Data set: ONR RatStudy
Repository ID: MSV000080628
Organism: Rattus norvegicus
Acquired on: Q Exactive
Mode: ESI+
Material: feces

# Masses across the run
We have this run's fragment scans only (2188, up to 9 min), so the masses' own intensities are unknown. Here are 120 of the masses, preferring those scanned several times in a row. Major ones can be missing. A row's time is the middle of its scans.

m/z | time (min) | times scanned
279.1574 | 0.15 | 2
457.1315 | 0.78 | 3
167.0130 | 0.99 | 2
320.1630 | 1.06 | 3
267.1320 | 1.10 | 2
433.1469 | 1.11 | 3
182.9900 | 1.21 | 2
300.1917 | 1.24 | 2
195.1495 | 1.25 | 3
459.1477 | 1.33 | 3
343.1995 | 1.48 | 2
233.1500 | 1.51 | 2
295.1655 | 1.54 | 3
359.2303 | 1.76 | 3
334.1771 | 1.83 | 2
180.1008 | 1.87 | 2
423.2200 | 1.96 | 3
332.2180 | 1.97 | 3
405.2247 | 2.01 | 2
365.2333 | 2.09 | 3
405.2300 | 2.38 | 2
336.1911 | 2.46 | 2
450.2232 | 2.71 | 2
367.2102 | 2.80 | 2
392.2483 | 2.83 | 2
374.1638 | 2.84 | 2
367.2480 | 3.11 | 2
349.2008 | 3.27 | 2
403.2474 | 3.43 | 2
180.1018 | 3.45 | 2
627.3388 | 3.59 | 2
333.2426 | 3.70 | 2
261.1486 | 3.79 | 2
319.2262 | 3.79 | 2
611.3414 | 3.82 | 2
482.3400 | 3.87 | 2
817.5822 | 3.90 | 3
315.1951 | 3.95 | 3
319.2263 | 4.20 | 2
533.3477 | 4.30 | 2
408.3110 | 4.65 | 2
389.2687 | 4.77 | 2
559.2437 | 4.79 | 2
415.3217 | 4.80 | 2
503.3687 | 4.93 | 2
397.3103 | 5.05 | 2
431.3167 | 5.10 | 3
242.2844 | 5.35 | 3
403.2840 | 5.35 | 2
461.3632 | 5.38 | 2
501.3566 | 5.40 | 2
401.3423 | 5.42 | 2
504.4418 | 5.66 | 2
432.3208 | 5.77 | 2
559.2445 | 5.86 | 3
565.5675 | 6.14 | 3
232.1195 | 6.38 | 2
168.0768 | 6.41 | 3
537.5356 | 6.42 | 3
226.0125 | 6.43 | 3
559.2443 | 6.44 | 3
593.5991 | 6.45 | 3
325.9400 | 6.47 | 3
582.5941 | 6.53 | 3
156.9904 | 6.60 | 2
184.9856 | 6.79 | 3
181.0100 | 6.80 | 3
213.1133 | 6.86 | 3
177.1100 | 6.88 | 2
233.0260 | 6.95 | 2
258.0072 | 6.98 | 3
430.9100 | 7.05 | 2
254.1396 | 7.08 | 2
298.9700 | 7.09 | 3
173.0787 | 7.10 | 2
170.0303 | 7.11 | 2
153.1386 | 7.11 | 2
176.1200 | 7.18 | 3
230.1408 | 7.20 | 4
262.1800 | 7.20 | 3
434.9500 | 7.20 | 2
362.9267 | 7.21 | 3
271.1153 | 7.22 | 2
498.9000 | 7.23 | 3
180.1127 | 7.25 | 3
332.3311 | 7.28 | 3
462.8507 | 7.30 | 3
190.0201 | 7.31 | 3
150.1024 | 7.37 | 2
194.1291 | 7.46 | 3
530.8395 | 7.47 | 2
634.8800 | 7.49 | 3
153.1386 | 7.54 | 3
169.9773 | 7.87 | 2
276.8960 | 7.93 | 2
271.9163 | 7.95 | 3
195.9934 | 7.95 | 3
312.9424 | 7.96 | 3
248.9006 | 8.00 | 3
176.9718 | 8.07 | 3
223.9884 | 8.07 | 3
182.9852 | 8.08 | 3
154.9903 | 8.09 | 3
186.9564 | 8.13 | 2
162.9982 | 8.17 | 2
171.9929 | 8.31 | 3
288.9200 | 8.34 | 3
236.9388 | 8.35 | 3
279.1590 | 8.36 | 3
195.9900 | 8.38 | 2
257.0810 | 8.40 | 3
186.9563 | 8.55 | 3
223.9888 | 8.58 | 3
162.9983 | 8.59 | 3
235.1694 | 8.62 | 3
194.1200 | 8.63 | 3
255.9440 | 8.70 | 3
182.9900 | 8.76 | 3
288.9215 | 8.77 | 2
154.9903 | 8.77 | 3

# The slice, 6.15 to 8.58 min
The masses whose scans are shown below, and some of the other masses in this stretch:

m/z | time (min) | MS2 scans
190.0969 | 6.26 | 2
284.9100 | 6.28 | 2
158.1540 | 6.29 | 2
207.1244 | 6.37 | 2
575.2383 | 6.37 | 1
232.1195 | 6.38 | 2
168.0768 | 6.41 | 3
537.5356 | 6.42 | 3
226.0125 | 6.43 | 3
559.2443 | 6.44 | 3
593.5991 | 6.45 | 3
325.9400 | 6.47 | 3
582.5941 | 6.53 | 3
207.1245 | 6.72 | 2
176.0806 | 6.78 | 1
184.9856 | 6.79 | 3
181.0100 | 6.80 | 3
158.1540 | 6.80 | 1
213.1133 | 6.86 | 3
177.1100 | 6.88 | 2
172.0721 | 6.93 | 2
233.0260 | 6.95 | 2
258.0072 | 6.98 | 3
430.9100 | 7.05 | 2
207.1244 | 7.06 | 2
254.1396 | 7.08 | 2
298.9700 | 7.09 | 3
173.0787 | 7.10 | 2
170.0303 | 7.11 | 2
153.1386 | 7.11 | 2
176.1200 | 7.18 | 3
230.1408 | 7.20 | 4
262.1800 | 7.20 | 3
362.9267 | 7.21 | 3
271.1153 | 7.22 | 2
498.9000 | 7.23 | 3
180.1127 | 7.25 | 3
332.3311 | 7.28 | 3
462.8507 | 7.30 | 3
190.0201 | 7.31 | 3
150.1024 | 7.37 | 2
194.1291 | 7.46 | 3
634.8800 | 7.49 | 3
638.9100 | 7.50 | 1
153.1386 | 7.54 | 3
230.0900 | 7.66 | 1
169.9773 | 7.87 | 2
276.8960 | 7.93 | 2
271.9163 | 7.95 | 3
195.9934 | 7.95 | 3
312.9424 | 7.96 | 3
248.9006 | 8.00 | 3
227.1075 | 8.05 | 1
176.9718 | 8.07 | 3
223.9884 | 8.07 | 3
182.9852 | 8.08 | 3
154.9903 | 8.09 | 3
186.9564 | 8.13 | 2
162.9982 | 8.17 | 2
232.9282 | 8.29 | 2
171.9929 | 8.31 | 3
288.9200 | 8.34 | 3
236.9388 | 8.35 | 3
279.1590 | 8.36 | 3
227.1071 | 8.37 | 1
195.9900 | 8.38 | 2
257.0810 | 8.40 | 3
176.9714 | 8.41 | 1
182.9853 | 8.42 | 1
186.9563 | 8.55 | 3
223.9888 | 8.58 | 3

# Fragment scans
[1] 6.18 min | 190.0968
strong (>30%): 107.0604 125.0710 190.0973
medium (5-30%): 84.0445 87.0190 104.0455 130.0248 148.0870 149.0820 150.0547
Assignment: Likely formula C10H11N3O ([M+H]+, ion C10H12N3O+). A better scan would help confirm this.
Annotated peaks: 84.0445 = C4H6NO+; 107.0604 = C6H7N2+; 125.0710 = C6H9N2O+; 148.0870 = C8H10N3+; 190.0973 = C10H12N3O+ (precursor)
Chance of each structure for C10H11N3O [M+H]+: 0.18 Cc1cc(C)n2c(=O)cc(C)nc2n1 (in silico); 0.82 none of these

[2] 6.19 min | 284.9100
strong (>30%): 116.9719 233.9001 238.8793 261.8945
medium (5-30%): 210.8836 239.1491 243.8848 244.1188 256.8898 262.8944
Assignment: Likely inorganic or metal-containing ion.

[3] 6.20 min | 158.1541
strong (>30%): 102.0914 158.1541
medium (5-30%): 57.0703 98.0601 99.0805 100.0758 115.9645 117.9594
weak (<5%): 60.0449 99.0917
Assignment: Likely formula C9H19NO ([M+H]+, ion C9H20NO+).
Annotated peaks: 57.0703 = C4H9+; 60.0449 = C2H6NO+; 99.0805 = C6H11O+; 100.0758 = C5H10NO+; 102.0914 = C5H12NO+; 158.1541 = C9H20NO+ (precursor)

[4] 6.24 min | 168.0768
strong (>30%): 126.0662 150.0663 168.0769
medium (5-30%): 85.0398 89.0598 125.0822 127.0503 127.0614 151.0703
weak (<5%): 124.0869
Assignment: Likely formula C7H9N3O2 ([M+H]+, ion C7H10N3O2+).
Annotated peaks: 85.0398 = C3H5N2O+; 124.0869 = C6H10N3+; 126.0662 = C5H8N3O+; 127.0503 = C5H7N2O2+; 150.0663 = C7H8N3O+; 168.0769 = C7H10N3O2+ (precursor)
Chance of each structure for C7H9N3O2 [M+H]+: 0.06 N-(6-methoxypyrimidin-4-yl)acetamide, COc1cc(NC(C)=O)ncn1; 0.04 CC(=O)c1c(N)nc(C)[nH]c1=O (in silico); 0.03 N-(2-methyl-6-oxo-1H-pyrimidin-4-yl)acetamide, CC(=O)Nc1cc(=O)[nH]c(C)n1 (in silico); 0.87 none of these

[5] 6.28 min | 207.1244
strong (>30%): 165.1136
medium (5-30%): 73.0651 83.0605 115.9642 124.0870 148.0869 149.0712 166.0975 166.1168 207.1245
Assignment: Composition C10H15N4O+; not identified further.
Annotated peaks: 73.0651 = C4H9O+; 83.0605 = C4H7N2+; 124.0870 = C6H10N3+; 148.0869 = C8H10N3+; 149.0712 = C8H9N2O+; 165.1136 = C8H13N4+; 166.0975 = C8H12N3O+; 207.1245 = C10H15N4O+ (precursor)

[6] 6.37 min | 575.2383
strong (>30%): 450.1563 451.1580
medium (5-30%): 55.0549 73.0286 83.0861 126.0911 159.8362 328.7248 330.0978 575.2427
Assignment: Level 4: C33H35FN2O4S | [M+H]+.
Annotated peaks: 55.0549 = C4H7+; 73.0286 = C3H5O2+; 83.0861 = C6H11+; 126.0911 = C7H12NO+; 330.0978 = C18H17FNO2S+; 450.1563 = C26H25FNO3S+; 575.2427 = C33H36FN2O4S+ (precursor)

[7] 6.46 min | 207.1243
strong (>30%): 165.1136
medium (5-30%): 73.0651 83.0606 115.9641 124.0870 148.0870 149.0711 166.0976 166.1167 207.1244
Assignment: Composition C10H15N4O+; not identified further.
Annotated peaks: 73.0651 = C4H9O+; 83.0606 = C4H7N2+; 124.0870 = C6H10N3+; 148.0870 = C8H10N3+; 149.0711 = C8H9N2O+; 165.1136 = C8H13N4+; 166.0976 = C8H12N3O+; 207.1244 = C10H15N4O+ (precursor)

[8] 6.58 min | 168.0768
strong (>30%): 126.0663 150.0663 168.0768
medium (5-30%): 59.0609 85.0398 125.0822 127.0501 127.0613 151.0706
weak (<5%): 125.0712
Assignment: Likely formula C7H9N3O2 ([M+H]+, ion C7H10N3O2+).
Annotated peaks: 59.0609 = C2H7N2+; 85.0398 = C3H5N2O+; 125.0712 = C6H9N2O+; 126.0663 = C5H8N3O+; 127.0501 = C5H7N2O2+; 150.0663 = C7H8N3O+; 168.0768 = C7H10N3O2+ (precursor)
Chance of each structure for C7H9N3O2 [M+H]+: 0.06 N-(6-methoxypyrimidin-4-yl)acetamide, COc1cc(NC(C)=O)ncn1; 0.04 CC(=O)c1c(N)nc(C)[nH]c1=O (in silico); 0.03 N-(2-methyl-6-oxo-1H-pyrimidin-4-yl)acetamide, CC(=O)Nc1cc(=O)[nH]c(C)n1 (in silico); 0.87 none of these

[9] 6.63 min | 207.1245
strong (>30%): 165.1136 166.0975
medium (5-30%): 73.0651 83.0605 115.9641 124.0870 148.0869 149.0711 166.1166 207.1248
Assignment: Composition C10H15N4O+; not identified further.
Annotated peaks: 73.0651 = C4H9O+; 83.0605 = C4H7N2+; 124.0870 = C6H10N3+; 148.0869 = C8H10N3+; 149.0711 = C8H9N2O+; 165.1136 = C8H13N4+; 166.0975 = C8H12N3O+; 207.1248 = C10H15N4O+ (precursor)

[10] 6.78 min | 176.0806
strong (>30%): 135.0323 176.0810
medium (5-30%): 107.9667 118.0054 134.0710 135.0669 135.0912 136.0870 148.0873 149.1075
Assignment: Composition C9H10N3O+; not identified further.

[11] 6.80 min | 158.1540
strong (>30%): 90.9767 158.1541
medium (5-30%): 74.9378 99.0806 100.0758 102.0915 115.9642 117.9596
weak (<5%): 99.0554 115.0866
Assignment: Best ion formula, uncertain: C9H20NO+. A better scan would help confirm this. Some main peaks are unassigned, so the spectrum may be mixed.

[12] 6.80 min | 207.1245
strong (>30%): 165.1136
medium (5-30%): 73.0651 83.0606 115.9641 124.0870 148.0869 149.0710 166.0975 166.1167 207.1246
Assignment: Composition C10H15N4O+; not identified further.
Annotated peaks: 73.0651 = C4H9O+; 83.0606 = C4H7N2+; 124.0870 = C6H10N3+; 148.0869 = C8H10N3+; 149.0710 = C8H9N2O+; 165.1136 = C8H13N4+; 166.0975 = C8H12N3O+; 207.1246 = C10H15N4O+ (precursor)

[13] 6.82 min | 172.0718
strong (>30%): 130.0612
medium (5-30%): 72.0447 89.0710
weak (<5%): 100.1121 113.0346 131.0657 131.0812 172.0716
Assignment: Likely formula C6H9N3O3 ([M+H]+, ion C6H10N3O3+).
Annotated peaks: 72.0447 = C3H6NO+; 89.0710 = C3H9N2O+; 130.0612 = C4H8N3O2+; 172.0716 = C6H10N3O3+ (precursor)
Chance of each structure for C6H9N3O3 [M+H]+: 0.09 CC(=O)NC1CNC(=O)NC1=O (in silico); 0.08 N-(4-methyl-2,5-dioxoimidazolidin-4-yl)acetamide, CC(=O)NC1(C)NC(=O)NC1=O; 0.07 N-[(2,5-dioxoimidazolidin-4-yl)methyl]acetamide, CC(=O)NCC1NC(=O)NC1=O; 0.05 N-(3-methyl-2,5-dioxoimidazolidin-4-yl)acetamide, CC(=O)NC1C(=O)NC(=O)N1C; 0.71 none of these

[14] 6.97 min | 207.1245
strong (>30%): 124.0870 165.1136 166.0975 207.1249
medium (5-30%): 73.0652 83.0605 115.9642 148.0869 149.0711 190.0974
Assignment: Composition C10H15N4O+; not identified further.
Annotated peaks: 73.0652 = C4H9O+; 83.0605 = C4H7N2+; 124.0870 = C6H10N3+; 148.0869 = C8H10N3+; 149.0711 = C8H9N2O+; 165.1136 = C8H13N4+; 166.0975 = C8H12N3O+; 190.0974 = C10H12N3O+; 207.1249 = C10H15N4O+ (precursor)

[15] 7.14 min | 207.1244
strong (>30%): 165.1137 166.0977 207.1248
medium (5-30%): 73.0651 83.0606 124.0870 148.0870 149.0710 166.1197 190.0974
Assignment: Composition C10H15N4O+; not identified further.
Annotated peaks: 73.0651 = C4H9O+; 83.0606 = C4H7N2+; 124.0870 = C6H10N3+; 148.0870 = C8H10N3+; 149.0710 = C8H9N2O+; 165.1137 = C8H13N4+; 166.0977 = C8H12N3O+; 190.0974 = C10H12N3O+; 207.1248 = C10H15N4O+ (precursor)

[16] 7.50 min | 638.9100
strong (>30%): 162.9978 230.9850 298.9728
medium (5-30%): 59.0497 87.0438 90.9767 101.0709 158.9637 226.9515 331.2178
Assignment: Likely inorganic or metal-containing ion.

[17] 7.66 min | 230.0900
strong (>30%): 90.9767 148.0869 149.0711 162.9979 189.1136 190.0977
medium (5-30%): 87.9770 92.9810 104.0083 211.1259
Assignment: Low-mass fragments fit 148.0869 C8H10N3+.

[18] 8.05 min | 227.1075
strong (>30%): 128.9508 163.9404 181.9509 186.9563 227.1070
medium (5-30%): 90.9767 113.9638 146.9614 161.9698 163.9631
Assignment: No annotation.

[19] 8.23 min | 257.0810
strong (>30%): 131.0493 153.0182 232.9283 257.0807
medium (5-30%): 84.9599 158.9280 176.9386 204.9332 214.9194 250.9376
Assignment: Tentatively Pinocembrin, O=C1CC(c2ccccc2)Oc2cc(O)cc(O)c21 or a related isomer (C15H12O4, [M+H]+).

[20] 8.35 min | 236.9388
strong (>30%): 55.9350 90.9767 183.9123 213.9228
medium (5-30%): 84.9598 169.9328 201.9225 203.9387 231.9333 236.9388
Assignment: Likely inorganic or metal-containing ion.

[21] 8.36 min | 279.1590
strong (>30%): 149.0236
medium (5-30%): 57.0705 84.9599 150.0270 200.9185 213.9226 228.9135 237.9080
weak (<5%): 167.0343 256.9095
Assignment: Tentatively Dibutyl phthalate, CCCCOC(=O)c1ccccc1C(=O)OCCCC or a related isomer (C16H22O4, [M+H]+). Class: Benzene and substituted derivatives. A better scan would help confirm this.
Annotated peaks: 57.0705 = C4H9+; 149.0236 = C8H5O3+; 167.0343 = C8H7O4+

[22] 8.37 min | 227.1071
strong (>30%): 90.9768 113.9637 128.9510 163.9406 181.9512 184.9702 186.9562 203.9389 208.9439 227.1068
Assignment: Best ion formula, uncertain: C15H15O2+. This spectrum alone may not be enough to confirm it. Some main peaks are unassigned, so the spectrum may be mixed.

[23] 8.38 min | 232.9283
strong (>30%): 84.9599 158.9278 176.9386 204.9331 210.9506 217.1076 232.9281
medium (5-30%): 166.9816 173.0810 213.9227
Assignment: Likely inorganic or metal-containing ion.

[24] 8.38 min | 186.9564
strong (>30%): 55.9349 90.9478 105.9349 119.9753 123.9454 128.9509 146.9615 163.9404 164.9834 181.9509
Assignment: Likely inorganic or metal-containing ion.

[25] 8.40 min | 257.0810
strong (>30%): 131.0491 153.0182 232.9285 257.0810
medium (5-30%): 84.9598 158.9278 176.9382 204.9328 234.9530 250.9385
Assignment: Tentatively Pinocembrin, O=C1CC(c2ccccc2)Oc2cc(O)cc(O)c21 or a related isomer (C15H12O4, [M+H]+).

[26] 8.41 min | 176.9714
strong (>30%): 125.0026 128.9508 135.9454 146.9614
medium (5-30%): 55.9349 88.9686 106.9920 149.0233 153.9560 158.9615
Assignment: Likely inorganic or metal-containing ion.

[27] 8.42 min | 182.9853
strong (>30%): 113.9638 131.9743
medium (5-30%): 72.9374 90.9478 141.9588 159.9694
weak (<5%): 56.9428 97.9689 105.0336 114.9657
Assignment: Likely inorganic or metal-containing ion.

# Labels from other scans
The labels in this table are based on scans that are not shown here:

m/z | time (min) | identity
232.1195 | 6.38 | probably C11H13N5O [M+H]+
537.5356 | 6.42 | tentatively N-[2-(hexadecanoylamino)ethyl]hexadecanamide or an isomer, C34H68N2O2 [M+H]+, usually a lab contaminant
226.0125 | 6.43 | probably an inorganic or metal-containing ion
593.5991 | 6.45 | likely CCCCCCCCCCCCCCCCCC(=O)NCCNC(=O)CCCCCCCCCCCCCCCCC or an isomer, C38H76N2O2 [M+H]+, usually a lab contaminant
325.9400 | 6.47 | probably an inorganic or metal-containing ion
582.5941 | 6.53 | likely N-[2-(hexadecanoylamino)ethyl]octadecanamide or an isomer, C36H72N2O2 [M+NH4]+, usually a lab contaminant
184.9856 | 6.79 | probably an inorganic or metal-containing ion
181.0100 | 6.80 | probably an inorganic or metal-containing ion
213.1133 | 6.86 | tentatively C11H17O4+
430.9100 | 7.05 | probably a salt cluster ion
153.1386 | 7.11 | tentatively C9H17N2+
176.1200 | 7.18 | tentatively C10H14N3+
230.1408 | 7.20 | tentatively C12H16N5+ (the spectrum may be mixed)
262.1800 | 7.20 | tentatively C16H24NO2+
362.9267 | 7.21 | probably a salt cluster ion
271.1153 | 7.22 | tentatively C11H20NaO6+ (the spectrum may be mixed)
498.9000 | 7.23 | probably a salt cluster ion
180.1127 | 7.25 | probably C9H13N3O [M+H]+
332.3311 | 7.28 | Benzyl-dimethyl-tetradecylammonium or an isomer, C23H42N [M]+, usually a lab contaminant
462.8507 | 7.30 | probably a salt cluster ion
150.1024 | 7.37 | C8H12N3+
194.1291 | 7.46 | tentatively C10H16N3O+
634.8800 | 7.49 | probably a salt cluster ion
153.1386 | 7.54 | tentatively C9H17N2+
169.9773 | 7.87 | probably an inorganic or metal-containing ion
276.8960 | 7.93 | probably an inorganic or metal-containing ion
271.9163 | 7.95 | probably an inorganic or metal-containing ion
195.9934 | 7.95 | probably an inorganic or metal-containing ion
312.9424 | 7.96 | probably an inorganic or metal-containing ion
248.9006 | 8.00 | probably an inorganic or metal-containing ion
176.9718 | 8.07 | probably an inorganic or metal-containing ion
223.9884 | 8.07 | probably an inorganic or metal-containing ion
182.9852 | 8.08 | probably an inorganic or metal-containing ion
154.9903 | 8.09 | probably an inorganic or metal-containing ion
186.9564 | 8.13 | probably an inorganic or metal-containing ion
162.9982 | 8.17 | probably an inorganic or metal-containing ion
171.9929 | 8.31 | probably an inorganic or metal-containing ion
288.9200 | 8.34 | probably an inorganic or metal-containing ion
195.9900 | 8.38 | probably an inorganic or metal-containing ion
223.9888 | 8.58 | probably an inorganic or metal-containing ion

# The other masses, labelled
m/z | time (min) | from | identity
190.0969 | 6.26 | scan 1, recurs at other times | probably C10H11N3O [M+H]+ (perhaps background, or a peak's tail)
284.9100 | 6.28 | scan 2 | probably an inorganic or metal-containing ion
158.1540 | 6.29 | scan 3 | probably C9H19NO [M+H]+
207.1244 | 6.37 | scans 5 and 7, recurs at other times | C10H15N4O+ (perhaps background, or a peak's tail)
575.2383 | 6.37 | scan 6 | probably C33H35FN2O4S [M+H]+
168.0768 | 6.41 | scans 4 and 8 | probably C7H9N3O2 [M+H]+
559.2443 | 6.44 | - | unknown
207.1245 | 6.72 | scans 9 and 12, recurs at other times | C10H15N4O+ (perhaps background, or a peak's tail)
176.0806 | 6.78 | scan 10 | probably C9H10N3O+
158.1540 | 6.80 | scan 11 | tentatively C9H20NO+ (the spectrum may be mixed)
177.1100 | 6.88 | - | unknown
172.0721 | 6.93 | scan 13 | probably C6H9N3O3 [M+H]+
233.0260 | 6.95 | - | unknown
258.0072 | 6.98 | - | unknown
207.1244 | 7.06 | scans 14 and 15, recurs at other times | C10H15N4O+ (perhaps background, or a peak's tail)
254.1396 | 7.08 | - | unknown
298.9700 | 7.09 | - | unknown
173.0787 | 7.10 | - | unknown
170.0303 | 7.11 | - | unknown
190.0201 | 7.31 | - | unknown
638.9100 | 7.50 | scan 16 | probably an inorganic or metal-containing ion
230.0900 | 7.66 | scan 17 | unknown
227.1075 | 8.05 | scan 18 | unknown
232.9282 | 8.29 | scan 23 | probably an inorganic or metal-containing ion
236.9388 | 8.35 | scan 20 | probably an inorganic or metal-containing ion
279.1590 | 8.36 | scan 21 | tentatively Dibutyl phthalate or an isomer, C16H22O4 [M+H]+, usually a lab contaminant
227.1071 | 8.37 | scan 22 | tentatively C15H15O2+ (the spectrum may be mixed)
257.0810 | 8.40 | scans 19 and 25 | tentatively Pinocembrin or an isomer, C15H12O4 [M+H]+
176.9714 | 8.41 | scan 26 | probably an inorganic or metal-containing ion
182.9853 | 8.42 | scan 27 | probably an inorganic or metal-containing ion
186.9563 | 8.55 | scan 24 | probably an inorganic or metal-containing ion